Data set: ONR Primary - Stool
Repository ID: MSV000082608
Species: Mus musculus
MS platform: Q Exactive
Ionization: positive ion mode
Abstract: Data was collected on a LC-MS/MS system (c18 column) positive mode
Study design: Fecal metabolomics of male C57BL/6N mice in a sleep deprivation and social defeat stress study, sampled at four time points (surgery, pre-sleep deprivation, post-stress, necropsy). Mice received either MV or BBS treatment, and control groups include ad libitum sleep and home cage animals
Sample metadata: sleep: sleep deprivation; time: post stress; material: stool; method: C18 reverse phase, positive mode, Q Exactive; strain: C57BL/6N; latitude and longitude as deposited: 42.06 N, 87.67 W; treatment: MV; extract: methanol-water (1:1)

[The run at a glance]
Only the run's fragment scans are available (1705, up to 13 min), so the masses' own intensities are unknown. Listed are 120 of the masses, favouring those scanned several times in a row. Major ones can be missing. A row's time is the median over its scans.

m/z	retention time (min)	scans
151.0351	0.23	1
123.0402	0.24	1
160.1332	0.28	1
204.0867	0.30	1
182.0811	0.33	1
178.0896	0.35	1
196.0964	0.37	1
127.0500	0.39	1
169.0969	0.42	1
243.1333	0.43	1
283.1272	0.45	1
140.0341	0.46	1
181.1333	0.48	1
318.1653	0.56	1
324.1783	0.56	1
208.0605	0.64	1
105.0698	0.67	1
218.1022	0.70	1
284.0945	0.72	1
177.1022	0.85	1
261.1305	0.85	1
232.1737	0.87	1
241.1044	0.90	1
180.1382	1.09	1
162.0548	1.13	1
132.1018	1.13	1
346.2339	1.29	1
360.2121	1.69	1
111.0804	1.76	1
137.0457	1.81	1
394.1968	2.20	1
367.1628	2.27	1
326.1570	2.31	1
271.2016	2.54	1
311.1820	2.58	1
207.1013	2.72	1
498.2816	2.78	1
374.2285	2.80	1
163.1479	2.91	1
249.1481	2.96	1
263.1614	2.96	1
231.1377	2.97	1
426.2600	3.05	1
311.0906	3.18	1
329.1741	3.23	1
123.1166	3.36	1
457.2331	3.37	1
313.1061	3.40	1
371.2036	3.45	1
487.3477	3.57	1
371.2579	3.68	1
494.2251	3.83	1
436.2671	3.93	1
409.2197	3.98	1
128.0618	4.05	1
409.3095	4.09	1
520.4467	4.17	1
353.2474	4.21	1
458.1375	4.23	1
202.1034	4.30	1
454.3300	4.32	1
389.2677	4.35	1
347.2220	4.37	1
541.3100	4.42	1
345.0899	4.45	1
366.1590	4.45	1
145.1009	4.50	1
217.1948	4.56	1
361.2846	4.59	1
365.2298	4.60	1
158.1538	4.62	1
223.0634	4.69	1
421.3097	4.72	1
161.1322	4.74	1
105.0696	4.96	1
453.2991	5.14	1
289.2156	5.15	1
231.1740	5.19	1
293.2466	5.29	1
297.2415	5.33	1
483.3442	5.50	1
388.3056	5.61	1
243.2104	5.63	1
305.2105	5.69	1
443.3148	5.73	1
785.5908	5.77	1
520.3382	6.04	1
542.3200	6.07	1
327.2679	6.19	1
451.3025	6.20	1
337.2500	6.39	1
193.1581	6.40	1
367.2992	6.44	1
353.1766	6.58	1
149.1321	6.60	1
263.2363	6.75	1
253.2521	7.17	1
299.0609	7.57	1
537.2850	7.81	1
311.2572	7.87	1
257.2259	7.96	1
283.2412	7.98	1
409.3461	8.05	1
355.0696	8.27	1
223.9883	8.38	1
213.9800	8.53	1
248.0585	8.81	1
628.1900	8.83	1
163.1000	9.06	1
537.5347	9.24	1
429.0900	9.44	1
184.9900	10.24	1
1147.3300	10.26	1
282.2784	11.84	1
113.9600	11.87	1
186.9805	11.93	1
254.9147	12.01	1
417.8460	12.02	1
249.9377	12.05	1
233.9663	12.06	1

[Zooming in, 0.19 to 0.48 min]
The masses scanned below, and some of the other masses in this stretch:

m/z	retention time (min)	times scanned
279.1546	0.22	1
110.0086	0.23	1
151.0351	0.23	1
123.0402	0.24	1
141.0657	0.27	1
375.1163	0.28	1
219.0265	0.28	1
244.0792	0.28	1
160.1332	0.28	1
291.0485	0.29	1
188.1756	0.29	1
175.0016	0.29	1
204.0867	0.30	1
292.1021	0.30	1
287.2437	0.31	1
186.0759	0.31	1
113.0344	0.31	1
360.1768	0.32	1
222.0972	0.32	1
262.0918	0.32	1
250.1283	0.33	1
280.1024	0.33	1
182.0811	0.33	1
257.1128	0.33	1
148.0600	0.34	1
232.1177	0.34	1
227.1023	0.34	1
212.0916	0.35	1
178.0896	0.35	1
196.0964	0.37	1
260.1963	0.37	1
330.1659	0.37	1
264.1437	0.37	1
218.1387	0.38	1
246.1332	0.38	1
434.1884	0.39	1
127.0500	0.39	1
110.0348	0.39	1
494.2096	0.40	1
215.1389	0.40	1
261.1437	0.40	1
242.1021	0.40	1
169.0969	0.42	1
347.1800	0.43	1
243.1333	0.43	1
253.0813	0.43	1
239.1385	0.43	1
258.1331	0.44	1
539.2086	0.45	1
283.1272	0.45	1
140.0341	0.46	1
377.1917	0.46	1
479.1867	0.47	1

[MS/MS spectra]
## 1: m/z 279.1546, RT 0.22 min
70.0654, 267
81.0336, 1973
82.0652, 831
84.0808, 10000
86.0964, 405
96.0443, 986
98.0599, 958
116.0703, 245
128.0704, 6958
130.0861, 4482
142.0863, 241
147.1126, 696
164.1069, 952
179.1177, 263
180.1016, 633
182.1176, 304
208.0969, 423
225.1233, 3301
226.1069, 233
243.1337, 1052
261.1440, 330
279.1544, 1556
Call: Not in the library, but it fragments like fructosyl-lysine (NC(CCCCNCC(=O)C(O)C(O)C(O)CO)C(=O)O) offset by -30.0106 = -CH2O. (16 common, 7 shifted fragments) Ion C11H23N2O6+, neutral C11H22N2O6. The formula is firmer than the structure.
Assigned peaks: 279.1544 = precursor | 261.1440 = C11H21N2O5+ loss of H2O | 243.1337 = C11H19N2O4+ loss of 2 H2O | 225.1233 = C11H17N2O3+ loss of 3 H2O | 208.0969 = C11H14NO3+ | 182.1176 = C10H16NO2+ | 180.1016 = C10H14NO2+ | 179.1177 = C10H15N2O+ | 164.1069 = C10H14NO+ | 147.1126 = C6H15N2O2+ | 142.0863 = C7H12NO2+ | 130.0861 = C6H12NO2+ | 128.0704 = C6H10NO2+ | 116.0703 = C5H10NO2+ | 98.0599 = C5H8NO+ | 96.0443 = C5H6NO+ | 86.0964 = C5H12N+ | 84.0808 = C5H10N+ | 82.0652 = C5H8N+ | 81.0336 = C5H5O+ | 70.0654 = C4H8N+

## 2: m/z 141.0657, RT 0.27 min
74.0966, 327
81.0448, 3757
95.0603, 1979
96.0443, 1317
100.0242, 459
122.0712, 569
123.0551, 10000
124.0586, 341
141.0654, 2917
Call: The ion is C6H9N2O2+. Estimated probability 1.00. Likely class: Azoles.
Assigned peaks: 141.0654 = precursor | 123.0551 = C6H7N2O+ loss of H2O | 96.0443 = C5H6NO+ loss of CH3NO | 95.0603 = C5H7N2+ loss of CH2O2 | 81.0448 = C4H5N2+ loss of C2H4O2

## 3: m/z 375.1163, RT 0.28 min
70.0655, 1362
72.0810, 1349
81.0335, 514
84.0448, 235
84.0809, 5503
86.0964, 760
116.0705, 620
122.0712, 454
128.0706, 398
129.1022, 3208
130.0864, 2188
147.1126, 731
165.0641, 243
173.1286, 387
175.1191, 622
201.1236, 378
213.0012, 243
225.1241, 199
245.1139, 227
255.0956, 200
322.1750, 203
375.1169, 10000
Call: Fragments with one fitting formula: 173.1286 C8H17N2O2+, 147.1126 C6H15N2O2+, 130.0864 C6H12NO2+, 129.1022 C6H13N2O+, 128.0706 C6H10NO2+, 122.0712 C6H8N3+, 116.0705 C5H10NO2+, 86.0964 C5H12N+, 84.0809 C5H10N+, 81.0335 C5H5O+, 72.0810 C4H10N+, 70.0655 C4H8N+. Formula: undetermined. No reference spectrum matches.

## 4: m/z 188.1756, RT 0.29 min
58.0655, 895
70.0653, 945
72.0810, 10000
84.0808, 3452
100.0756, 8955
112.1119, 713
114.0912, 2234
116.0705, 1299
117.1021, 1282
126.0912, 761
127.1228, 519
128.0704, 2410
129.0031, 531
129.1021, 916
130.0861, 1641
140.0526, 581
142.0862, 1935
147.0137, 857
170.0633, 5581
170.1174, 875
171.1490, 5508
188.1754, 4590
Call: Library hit: N1-Acetylspermidine; C9H21N3O; [M+H]+; CC(=O)NCCCNCCCCN. (Carboximidic acids and derivatives).
Assigned peaks: 188.1754 = precursor | 171.1490 = C9H19N2O+ loss of NH3 | 129.1021 = C6H13N2O+ loss of C3H9N | 117.1021 = C5H13N2O+ loss of C4H9N | 114.0912 = C6H12NO+ loss of C3H10N2 | 112.1119 = C7H14N+ loss of C2H8N2O | 100.0756 = C5H10NO+ loss of C4H12N2 | 84.0808 = C5H10N+ | 72.0810 = C4H10N+ | 70.0653 = C4H8N+ | 58.0655 = C3H8N+

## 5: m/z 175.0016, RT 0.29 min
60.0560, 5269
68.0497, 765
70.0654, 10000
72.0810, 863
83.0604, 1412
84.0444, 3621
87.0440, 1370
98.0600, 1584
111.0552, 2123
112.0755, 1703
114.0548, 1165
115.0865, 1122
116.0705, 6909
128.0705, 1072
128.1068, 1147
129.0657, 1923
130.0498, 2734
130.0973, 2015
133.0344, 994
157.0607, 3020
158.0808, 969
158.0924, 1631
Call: Formula: undetermined. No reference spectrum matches.

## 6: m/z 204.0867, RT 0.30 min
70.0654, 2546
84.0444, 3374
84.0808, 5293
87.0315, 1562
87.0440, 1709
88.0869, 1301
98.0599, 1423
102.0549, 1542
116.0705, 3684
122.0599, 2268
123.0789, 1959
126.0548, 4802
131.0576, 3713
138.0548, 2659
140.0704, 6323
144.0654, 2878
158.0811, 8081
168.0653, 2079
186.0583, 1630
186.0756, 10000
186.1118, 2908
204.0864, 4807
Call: The ion is C8H14NO5+. Estimated probability 1.00.
Assigned peaks: 204.0864 = precursor | 186.0756 = C8H12NO4+ loss of H2O | 168.0653 = C8H10NO3+ loss of 2 H2O | 158.0811 = C7H12NO3+ loss of CH2O2 | 144.0654 = C6H10NO3+ loss of C2H4O2 | 140.0704 = C7H10NO2+ loss of CH2O2 + H2O | 138.0548 = C7H8NO2+ | 126.0548 = C6H8NO2+ loss of C2H6O3 | 122.0599 = C7H8NO+ | 116.0705 = C5H10NO2+ loss of C3H4O3 | 102.0549 = C4H8NO2+ | 98.0599 = C5H8NO+ | 87.0440 = C4H7O2+ | 84.0808 = C5H10N+ | 84.0444 = C4H6NO+ | 70.0654 = C4H8N+

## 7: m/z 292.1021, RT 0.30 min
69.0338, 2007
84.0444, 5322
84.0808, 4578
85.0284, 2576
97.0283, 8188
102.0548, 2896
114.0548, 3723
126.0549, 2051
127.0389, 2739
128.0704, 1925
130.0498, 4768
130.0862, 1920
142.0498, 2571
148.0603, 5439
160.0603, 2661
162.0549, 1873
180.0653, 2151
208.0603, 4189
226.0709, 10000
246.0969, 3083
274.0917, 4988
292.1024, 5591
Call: The ion is C11H18NO8+. Estimated probability 1.00.
Assigned peaks: 292.1024 = precursor | 274.0917 = C11H16NO7+ loss of H2O | 246.0969 = C10H16NO6+ loss of CH2O2 | 226.0709 = C10H12NO5+ | 208.0603 = C10H10NO4+ | 180.0653 = C9H10NO3+ | 162.0549 = C9H8NO2+ | 160.0603 = C6H10NO4+ | 148.0603 = C5H10NO4+ | 142.0498 = C6H8NO3+ | 130.0862 = C6H12NO2+ | 130.0498 = C5H8NO3+ | 128.0704 = C6H10NO2+ | 127.0389 = C6H7O3+ | 126.0549 = C6H8NO2+ | 114.0548 = C5H8NO2+ | 102.0548 = C4H8NO2+ | 97.0283 = C5H5O2+ | 85.0284 = C4H5O2+ | 84.0808 = C5H10N+ | 84.0444 = C4H6NO+ | 69.0338 = C4H5O+

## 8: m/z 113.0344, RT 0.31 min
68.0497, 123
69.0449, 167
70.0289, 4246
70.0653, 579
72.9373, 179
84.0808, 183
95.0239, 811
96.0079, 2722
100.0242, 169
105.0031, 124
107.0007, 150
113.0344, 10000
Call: Likely formula C4H4N2O2 ([M+H]+, ion C4H5N2O2+). Estimated probability 0.96.
Ranked candidates for C4H4N2O2 [M+H]+: Uracil, O=c1cc[nH]c(=O)[nH]1: 0.50 | 4-iminooxazin-3-one, N=c1cco[nH]c1=O: 0.03 | not listed: 0.47
Assigned peaks: 113.0344 = precursor | 96.0079 = C4H2NO2+ loss of NH3 | 95.0239 = C4H3N2O+ loss of H2O | 70.0289 = C3H4NO+ loss of HNCO

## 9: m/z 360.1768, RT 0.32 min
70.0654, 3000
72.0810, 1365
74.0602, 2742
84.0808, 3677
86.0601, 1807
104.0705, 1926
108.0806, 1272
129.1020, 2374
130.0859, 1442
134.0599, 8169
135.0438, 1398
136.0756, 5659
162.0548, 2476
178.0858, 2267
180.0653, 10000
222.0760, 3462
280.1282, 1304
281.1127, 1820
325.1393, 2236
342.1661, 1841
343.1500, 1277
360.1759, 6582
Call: Tentative composition C15H26N3O7+. The call may need more than this one scan. Estimated probability 0.74.
Assigned peaks: 360.1759 = precursor | 343.1500 = C15H23N2O7+ loss of NH3 | 342.1661 = C15H24N3O6+ loss of H2O | 325.1393 = C15H21N2O6+ loss of H2O + NH3 | 281.1127 = C13H17N2O5+ | 280.1282 = C13H18N3O4+ | 180.0653 = C9H10NO3+ | 178.0858 = C10H12NO2+ | 162.0548 = C9H8NO2+ | 136.0756 = C8H10NO+ | 135.0438 = C8H7O2+ | 134.0599 = C8H8NO+ | 130.0859 = C6H12NO2+ | 129.1020 = C6H13N2O+ | 108.0806 = C7H10N+ | 104.0705 = C4H10NO2+ | 86.0601 = C4H8NO+ | 84.0808 = C5H10N+ | 74.0602 = C3H8NO+ | 72.0810 = C4H10N+ | 70.0654 = C4H8N+

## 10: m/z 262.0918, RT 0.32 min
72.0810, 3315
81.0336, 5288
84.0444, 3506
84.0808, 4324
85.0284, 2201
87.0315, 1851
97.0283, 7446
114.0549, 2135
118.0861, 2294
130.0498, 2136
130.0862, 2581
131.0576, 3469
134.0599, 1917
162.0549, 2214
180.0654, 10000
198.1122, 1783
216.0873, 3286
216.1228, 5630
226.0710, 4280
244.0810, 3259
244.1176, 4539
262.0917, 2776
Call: The ion is C10H16NO7+. Estimated probability 0.94.
Assigned peaks: 262.0917 = precursor | 244.0810 = C10H14NO6+ loss of H2O | 226.0710 = C10H12NO5+ loss of 2 H2O | 216.0873 = C9H14NO5+ loss of CH2O2 | 180.0654 = C9H10NO3+ | 162.0549 = C9H8NO2+ | 134.0599 = C8H8NO+ | 130.0862 = C6H12NO2+ | 130.0498 = C5H8NO3+ | 118.0861 = C5H12NO2+ | 114.0549 = C5H8NO2+ | 97.0283 = C5H5O2+ | 85.0284 = C4H5O2+ | 84.0808 = C5H10N+ | 84.0444 = C4H6NO+ | 81.0336 = C5H5O+ | 72.0810 = C4H10N+

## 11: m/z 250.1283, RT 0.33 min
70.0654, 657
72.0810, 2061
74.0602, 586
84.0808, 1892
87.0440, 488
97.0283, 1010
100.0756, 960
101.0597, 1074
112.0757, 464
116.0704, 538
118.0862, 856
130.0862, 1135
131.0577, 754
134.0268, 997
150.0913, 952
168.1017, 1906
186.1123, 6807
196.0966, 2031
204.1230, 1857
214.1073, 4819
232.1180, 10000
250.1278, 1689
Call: Likely formula C10H19NO6 ([M+H]+, ion C10H20NO6+). Estimated probability 0.92.
Ranked candidates for C10H19NO6 [M+H]+: CC(C)C(NCC1(O)OCC(O)C1O)C(=O)O (in silico): 0.12 | CC(C)C(NCC(=O)C(O)C(O)CO)C(=O)O: 0.08 | not listed: 0.80
Assigned peaks: 250.1278 = precursor | 232.1180 = C10H18NO5+ loss of H2O | 214.1073 = C10H16NO4+ loss of 2 H2O | 204.1230 = C9H18NO4+ loss of CH2O2 | 196.0966 = C10H14NO3+ loss of 3 H2O | 186.1123 = C9H16NO3+ loss of CH2O2 + H2O | 168.1017 = C9H14NO2+ | 150.0913 = C9H12NO+ | 130.0862 = C6H12NO2+ | 118.0862 = C5H12NO2+ | 116.0704 = C5H10NO2+ | 112.0757 = C6H10NO+ | 101.0597 = C5H9O2+ | 100.0756 = C5H10NO+ | 97.0283 = C5H5O2+ | 87.0440 = C4H7O2+ | 84.0808 = C5H10N+ | 74.0602 = C3H8NO+ | 72.0810 = C4H10N+ | 70.0654 = C4H8N+

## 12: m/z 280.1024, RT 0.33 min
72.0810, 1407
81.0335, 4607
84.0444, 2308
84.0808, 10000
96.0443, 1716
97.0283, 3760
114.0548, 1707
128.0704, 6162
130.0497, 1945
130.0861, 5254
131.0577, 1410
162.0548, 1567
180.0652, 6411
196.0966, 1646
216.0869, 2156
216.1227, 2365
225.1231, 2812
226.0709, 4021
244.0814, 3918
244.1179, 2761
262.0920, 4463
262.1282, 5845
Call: Likely formula C10H17NO8 ([M+H]+, ion C10H18NO8+). Estimated probability 0.95.
Assigned peaks: 262.0920 = C10H16NO7+ loss of H2O | 244.0814 = C10H14NO6+ loss of 2 H2O | 226.0709 = C10H12NO5+ loss of 3 H2O | 216.0869 = C9H14NO5+ loss of CH2O2 + H2O | 180.0652 = C9H10NO3+ | 162.0548 = C9H8NO2+ | 130.0861 = C6H12NO2+ | 130.0497 = C5H8NO3+ | 128.0704 = C6H10NO2+ | 114.0548 = C5H8NO2+ | 97.0283 = C5H5O2+ | 96.0443 = C5H6NO+ | 84.0808 = C5H10N+ | 84.0444 = C4H6NO+ | 81.0335 = C5H5O+ | 72.0810 = C4H10N+

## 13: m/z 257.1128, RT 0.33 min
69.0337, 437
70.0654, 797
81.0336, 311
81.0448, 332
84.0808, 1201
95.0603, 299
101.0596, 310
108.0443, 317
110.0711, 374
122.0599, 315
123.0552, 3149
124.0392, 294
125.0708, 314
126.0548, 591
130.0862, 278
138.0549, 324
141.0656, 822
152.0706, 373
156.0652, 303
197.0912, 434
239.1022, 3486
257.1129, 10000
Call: The ion is C11H17N2O5+. Estimated probability 0.99.
Assigned peaks: 257.1129 = precursor | 239.1022 = C11H15N2O4+ loss of H2O | 197.0912 = C9H13N2O3+ loss of C2H4O2 | 156.0652 = C7H10NO3+ | 152.0706 = C8H10NO2+ | 141.0656 = C6H9N2O2+ | 138.0549 = C7H8NO2+ | 130.0862 = C6H12NO2+ | 126.0548 = C6H8NO2+ | 125.0708 = C6H9N2O+ | 124.0392 = C6H6NO2+ | 123.0552 = C6H7N2O+ | 122.0599 = C7H8NO+ | 108.0443 = C6H6NO+ | 101.0596 = C5H9O2+ | 95.0603 = C5H7N2+ | 84.0808 = C5H10N+ | 81.0448 = C4H5N2+ | 81.0336 = C5H5O+ | 70.0654 = C4H8N+ | 69.0337 = C4H5O+

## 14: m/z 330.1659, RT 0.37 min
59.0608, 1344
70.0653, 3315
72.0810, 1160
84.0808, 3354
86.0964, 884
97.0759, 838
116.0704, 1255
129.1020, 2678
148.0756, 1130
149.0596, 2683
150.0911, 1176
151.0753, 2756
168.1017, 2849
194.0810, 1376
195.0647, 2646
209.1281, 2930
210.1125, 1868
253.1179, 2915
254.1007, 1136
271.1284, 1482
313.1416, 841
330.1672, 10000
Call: Tentative composition C14H24N3O6+. A better scan would help confirm this. Estimated probability 0.70.
Ranked candidates for C14H23N3O6 [M+H]+: Asp-Pro-Val, CC(C)C(NC(=O)C1CCCN1C(=O)C(N)CC(=O)O)C(=O)O: 0.41 | not listed: 0.59
Assigned peaks: 330.1672 = precursor | 271.1284 = C12H19N2O5+ loss of C2H5NO | 253.1179 = C12H17N2O4+ loss of C2H7NO2 | 210.1125 = C11H16NO3+ | 209.1281 = C11H17N2O2+ | 195.0647 = C10H11O4+ | 194.0810 = C10H12NO3+ | 168.1017 = C9H14NO2+ | 151.0753 = C9H11O2+ | 150.0911 = C9H12NO+ | 149.0596 = C9H9O2+ | 148.0756 = C9H10NO+ | 129.1020 = C6H13N2O+ | 116.0704 = C5H10NO2+ | 97.0759 = C5H9N2+ | 86.0964 = C5H12N+ | 84.0808 = C5H10N+ | 72.0810 = C4H10N+ | 70.0653 = C4H8N+ | 59.0608 = C2H7N2+

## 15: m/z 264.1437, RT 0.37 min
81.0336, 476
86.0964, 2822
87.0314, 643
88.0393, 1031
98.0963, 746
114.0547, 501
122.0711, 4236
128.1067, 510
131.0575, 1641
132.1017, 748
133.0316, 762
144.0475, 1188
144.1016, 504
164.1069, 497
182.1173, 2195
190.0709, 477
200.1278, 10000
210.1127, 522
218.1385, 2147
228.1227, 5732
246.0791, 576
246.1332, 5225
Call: Likely formula C11H21NO6 ([M+H]+, ion C11H22NO6+). Estimated probability 0.98. Likely class: Carboxylic acids and derivatives.
Ranked candidates for C11H21NO6 [M+H]+: CC(C)CC(NCC(=O)C(O)C(O)CO)C(=O)O: 0.19 | CC(C)CC(NCC1(O)OCC(O)C1O)C(=O)O (in silico): 0.06 | not listed: 0.75
Assigned peaks: 246.1332 = C11H20NO5+ loss of H2O | 228.1227 = C11H18NO4+ loss of 2 H2O | 218.1385 = C10H20NO4+ loss of CH2O2 | 210.1127 = C11H16NO3+ loss of 3 H2O | 200.1278 = C10H18NO3+ loss of CH2O2 + H2O | 190.0709 = C7H12NO5+ loss of C4H10O | 182.1173 = C10H16NO2+ | 164.1069 = C10H14NO+ | 144.1016 = C7H14NO2+ | 132.1017 = C6H14NO2+ | 128.1067 = C7H14NO+ | 114.0547 = C5H8NO2+ | 98.0963 = C6H12N+ | 88.0393 = C3H6NO2+ | 86.0964 = C5H12N+ | 81.0336 = C5H5O+

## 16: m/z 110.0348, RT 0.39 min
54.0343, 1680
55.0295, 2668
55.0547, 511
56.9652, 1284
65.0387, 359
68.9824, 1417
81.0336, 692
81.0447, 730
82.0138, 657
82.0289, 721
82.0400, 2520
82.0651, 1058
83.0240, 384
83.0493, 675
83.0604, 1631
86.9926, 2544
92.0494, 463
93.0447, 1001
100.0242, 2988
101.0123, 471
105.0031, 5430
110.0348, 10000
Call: The ion is C4H4N3O+. May be an in-source fragment.

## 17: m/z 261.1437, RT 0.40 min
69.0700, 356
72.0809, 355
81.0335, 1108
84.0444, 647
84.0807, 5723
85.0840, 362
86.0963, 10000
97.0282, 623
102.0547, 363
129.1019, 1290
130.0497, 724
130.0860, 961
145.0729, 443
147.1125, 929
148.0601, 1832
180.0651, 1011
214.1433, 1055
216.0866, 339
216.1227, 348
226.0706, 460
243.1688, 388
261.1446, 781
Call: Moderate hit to Leu-Glu, CC(C)CC(N)C(=O)NC(CCC(=O)O)C(=O)O; C11H20N2O5 as [M+H]+. The formula is firmer than the structure. Belongs to Carboxylic acids and derivatives.
Assigned peaks: 261.1446 = precursor | 148.0601 = C5H10NO4+ | 147.1125 = C6H15N2O2+ | 130.0860 = C6H12NO2+ | 130.0497 = C5H8NO3+ | 129.1019 = C6H13N2O+ | 102.0547 = C4H8NO2+ | 86.0963 = C5H12N+ | 84.0807 = C5H10N+ | 84.0444 = C4H6NO+ | 72.0809 = C4H10N+ | 69.0700 = C5H9+

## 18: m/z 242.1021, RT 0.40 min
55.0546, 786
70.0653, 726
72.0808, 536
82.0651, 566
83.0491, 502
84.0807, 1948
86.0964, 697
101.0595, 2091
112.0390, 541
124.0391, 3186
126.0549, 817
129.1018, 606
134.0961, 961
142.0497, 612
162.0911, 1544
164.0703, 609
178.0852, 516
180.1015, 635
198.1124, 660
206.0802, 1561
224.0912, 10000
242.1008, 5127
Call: Likely formula C11H15NO5 ([M+H]+, ion C11H16NO5+). Estimated probability 0.95.
Assigned peaks: 242.1008 = precursor | 224.0912 = C11H14NO4+ loss of H2O | 206.0802 = C11H12NO3+ loss of 2 H2O | 198.1124 = C10H16NO3+ loss of CO2 | 180.1015 = C10H14NO2+ loss of CH2O3 | 178.0852 = C10H12NO2+ loss of CH2O2 + H2O | 164.0703 = C9H10NO2+ loss of C2H6O3 | 162.0911 = C10H12NO+ loss of CH4O4 | 142.0497 = C6H8NO3+ | 134.0961 = C9H12N+ | 126.0549 = C6H8NO2+ | 124.0391 = C6H6NO2+ | 112.0390 = C5H6NO2+ | 101.0595 = C5H9O2+ | 86.0964 = C5H12N+ | 84.0807 = C5H10N+ | 83.0491 = C5H7O+ | 82.0651 = C5H8N+ | 72.0808 = C4H10N+ | 70.0653 = C4H8N+ | 55.0546 = C4H7+

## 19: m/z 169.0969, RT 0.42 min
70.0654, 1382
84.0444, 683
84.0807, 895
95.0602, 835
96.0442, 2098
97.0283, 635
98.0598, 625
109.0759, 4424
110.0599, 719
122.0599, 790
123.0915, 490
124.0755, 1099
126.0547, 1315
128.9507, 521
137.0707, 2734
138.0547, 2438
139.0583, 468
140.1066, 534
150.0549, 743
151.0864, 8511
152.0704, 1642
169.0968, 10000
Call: The ion is C8H13N2O2+. Estimated probability 1.00.
Assigned peaks: 169.0968 = precursor | 152.0704 = C8H10NO2+ loss of NH3 | 151.0864 = C8H11N2O+ loss of H2O | 138.0547 = C7H8NO2+ loss of CH5N | 137.0707 = C7H9N2O+ loss of CH4O | 126.0547 = C6H8NO2+ loss of C2H5N | 124.0755 = C7H10NO+ loss of CH3NO | 123.0915 = C7H11N2+ loss of CH2O2 | 122.0599 = C7H8NO+ loss of CH5NO | 110.0599 = C6H8NO+ loss of C2H5NO | 109.0759 = C6H9N2+ loss of C2H4O2 | 98.0598 = C5H8NO+ loss of C3H5NO | 97.0283 = C5H5O2+ loss of C3H8N2 | 96.0442 = C5H6NO+ loss of C3H7NO | 95.0602 = C5H7N2+ loss of C3H6O2 | 84.0807 = C5H10N+ loss of C3H3NO2 | 84.0444 = C4H6NO+ loss of C4H7NO | 70.0654 = C4H8N+ loss of C4H5NO2

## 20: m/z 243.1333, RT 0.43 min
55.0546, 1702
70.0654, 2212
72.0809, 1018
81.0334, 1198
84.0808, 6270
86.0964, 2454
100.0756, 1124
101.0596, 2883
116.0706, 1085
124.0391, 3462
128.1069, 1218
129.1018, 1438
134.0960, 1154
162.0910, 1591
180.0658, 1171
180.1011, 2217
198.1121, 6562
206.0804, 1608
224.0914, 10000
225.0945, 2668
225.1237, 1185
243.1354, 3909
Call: Likely formula C11H18N2O4 ([M+H]+, ion C11H19N2O4+). Estimated probability 0.82. Likely class: Carboxylic acids and derivatives.
Assigned peaks: 243.1354 = precursor | 225.1237 = C11H17N2O3+ loss of H2O | 198.1121 = C10H16NO3+ loss of CH3NO | 180.1011 = C10H14NO2+ loss of CH5NO2 | 180.0658 = C9H10NO3+ | 162.0910 = C10H12NO+ | 134.0960 = C9H12N+ | 129.1018 = C6H13N2O+ | 128.1069 = C7H14NO+ | 124.0391 = C6H6NO2+ | 116.0706 = C5H10NO2+ | 101.0596 = C5H9O2+ | 100.0756 = C5H10NO+ | 86.0964 = C5H12N+ | 84.0808 = C5H10N+ | 81.0334 = C5H5O+ | 72.0809 = C4H10N+ | 70.0654 = C4H8N+ | 55.0546 = C4H7+

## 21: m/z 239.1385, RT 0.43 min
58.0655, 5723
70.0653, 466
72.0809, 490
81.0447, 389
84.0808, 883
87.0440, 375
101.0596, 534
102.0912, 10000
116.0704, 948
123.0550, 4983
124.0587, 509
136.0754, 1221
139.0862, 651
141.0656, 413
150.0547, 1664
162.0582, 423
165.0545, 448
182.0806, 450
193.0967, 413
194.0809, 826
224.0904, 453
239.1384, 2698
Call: Likely formula C12H18N2O3 ([M+H]+, ion C12H19N2O3+). Estimated probability 0.72.
Assigned peaks: 239.1384 = precursor | 194.0809 = C10H12NO3+ loss of C2H7N | 193.0967 = C10H13N2O2+ loss of C2H6O | 182.0806 = C9H12NO3+ loss of C3H7N | 165.0545 = C9H9O3+ loss of C3H10N2 | 150.0547 = C8H8NO2+ loss of C4H11NO | 141.0656 = C6H9N2O2+ loss of C6H10O | 139.0862 = C7H11N2O+ | 136.0754 = C8H10NO+ | 123.0550 = C6H7N2O+ | 116.0704 = C5H10NO2+ | 102.0912 = C5H12NO+ | 101.0596 = C5H9O2+ | 84.0808 = C5H10N+ | 72.0809 = C4H10N+ | 70.0653 = C4H8N+ | 58.0655 = C3H8N+

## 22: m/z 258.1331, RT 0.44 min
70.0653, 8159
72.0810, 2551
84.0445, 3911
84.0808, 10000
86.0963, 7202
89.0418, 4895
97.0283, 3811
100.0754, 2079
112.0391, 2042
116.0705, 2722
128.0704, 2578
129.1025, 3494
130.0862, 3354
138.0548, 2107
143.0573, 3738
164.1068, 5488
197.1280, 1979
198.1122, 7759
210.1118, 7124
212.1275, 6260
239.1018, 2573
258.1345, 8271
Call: The ion is C12H20NO5+. Estimated probability 0.98.
Assigned peaks: 258.1345 = precursor | 212.1275 = C11H18NO3+ loss of CH2O2 | 210.1118 = C11H16NO3+ loss of CH4O2 | 198.1122 = C10H16NO3+ loss of C2H4O2 | 164.1068 = C10H14NO+ loss of C2H6O4 | 138.0548 = C7H8NO2+ | 130.0862 = C6H12NO2+ | 128.0704 = C6H10NO2+ | 116.0705 = C5H10NO2+ | 112.0391 = C5H6NO2+ | 100.0754 = C5H10NO+ | 97.0283 = C5H5O2+ | 86.0963 = C5H12N+ | 84.0808 = C5H10N+ | 84.0445 = C4H6NO+ | 72.0810 = C4H10N+ | 70.0653 = C4H8N+

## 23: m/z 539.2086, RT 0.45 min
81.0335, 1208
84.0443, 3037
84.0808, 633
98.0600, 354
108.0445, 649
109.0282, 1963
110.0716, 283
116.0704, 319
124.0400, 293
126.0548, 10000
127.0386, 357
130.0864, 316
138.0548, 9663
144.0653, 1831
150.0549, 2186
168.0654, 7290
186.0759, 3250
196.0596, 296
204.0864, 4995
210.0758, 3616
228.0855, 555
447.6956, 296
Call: Neutral formula C21H34N2O14 ([M+H]+); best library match (NAG)(DAM)-None, SMILES CC(=O)NC1C(OC2C(COC(C)=O)OC(O)C(NC(C)=O)C2OC(C)C(=O)O)OC(CO)C(O)C1O. Regioisomers cannot be ruled out by MS2.
Assigned peaks: 210.0758 = C10H12NO4+ | 204.0864 = C8H14NO5+ HexNAc oxonium | 186.0759 = C8H12NO4+ | 168.0654 = C8H10NO3+ | 150.0549 = C8H8NO2+ | 144.0653 = C6H10NO3+ | 138.0548 = C7H8NO2+ | 126.0548 = C6H8NO2+ | 109.0282 = C6H5O2+ | 108.0445 = C6H6NO+ | 84.0443 = C4H6NO+

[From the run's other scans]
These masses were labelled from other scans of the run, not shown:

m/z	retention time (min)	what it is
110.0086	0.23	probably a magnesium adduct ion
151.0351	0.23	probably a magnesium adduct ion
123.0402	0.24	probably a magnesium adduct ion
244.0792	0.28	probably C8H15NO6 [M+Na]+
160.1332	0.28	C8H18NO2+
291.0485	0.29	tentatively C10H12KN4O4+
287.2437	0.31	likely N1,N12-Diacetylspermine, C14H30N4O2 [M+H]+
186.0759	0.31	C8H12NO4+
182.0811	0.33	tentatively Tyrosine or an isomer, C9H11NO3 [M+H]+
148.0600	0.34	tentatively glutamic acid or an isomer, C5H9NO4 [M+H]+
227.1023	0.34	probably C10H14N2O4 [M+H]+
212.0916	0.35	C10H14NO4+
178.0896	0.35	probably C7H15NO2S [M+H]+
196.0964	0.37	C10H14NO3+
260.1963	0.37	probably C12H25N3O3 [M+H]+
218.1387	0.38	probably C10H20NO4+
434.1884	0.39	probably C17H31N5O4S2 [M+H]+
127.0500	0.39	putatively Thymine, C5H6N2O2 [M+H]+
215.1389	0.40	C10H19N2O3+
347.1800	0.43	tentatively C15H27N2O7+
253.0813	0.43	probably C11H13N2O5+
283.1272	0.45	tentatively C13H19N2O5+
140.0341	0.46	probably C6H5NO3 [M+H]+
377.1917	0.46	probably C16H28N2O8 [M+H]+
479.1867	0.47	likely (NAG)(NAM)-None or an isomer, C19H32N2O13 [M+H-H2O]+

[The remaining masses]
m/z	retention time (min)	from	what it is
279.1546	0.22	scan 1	C11H23N2O6+
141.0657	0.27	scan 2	C6H9N2O2+
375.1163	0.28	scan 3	unknown
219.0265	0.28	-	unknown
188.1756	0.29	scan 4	putatively N1-Acetylspermidine, C9H21N3O [M+H]+
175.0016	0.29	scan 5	unknown
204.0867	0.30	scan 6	C8H14NO5+
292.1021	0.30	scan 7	C11H18NO8+
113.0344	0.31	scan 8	probably C4H4N2O2 [M+H]+
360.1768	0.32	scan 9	tentatively C15H26N3O7+
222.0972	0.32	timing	probably [M+H]+ of the molecule that gives 244.0792 (C8H15NO6)
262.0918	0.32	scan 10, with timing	probably [M+H-H2O]+ of the molecule that gives 280.1024 (C10H17NO8)
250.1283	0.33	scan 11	probably C10H19NO6 [M+H]+
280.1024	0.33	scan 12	probably C10H17NO8 [M+H]+
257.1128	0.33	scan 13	C11H17N2O5+
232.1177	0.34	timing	probably [M+H-H2O]+ of the molecule that gives 250.1283 (C10H19NO6)
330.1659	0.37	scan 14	tentatively C14H24N3O6+
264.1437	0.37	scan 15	probably C11H21NO6 [M+H]+
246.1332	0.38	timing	probably [M+H-H2O]+ of the molecule that gives 264.1437 (C11H21NO6)
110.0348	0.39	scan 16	probably C4H4N3O+
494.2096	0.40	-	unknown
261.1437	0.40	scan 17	tentatively Leu-Glu or an isomer, C11H20N2O5 [M+H]+
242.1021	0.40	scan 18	probably C11H15NO5 [M+H]+
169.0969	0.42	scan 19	C8H13N2O2+
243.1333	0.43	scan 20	probably C11H18N2O4 [M+H]+
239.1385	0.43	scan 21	probably C12H18N2O3 [M+H]+
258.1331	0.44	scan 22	C12H20NO5+
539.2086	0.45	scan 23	putatively (NAG)(DAM)-None, C21H34N2O14 [M+H]+

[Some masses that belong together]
- At 0.28 min, 2 masses probably come from one molecule, C8H15NO6: 244.0792 [M+Na]+ and 222.0972 [M+H]+.
- At 0.33 min, 2 masses probably come from one molecule, C10H19NO6: 250.1283 [M+H]+ and 232.1177 [M+H-H2O]+.
- At 0.33 min, 2 masses probably come from one molecule, C10H17NO8: 280.1024 [M+H]+ and 262.0918 [M+H-H2O]+.
- At 0.37 min, 2 masses probably come from one molecule, C11H21NO6: 264.1437 [M+H]+ and 246.1332 [M+H-H2O]+.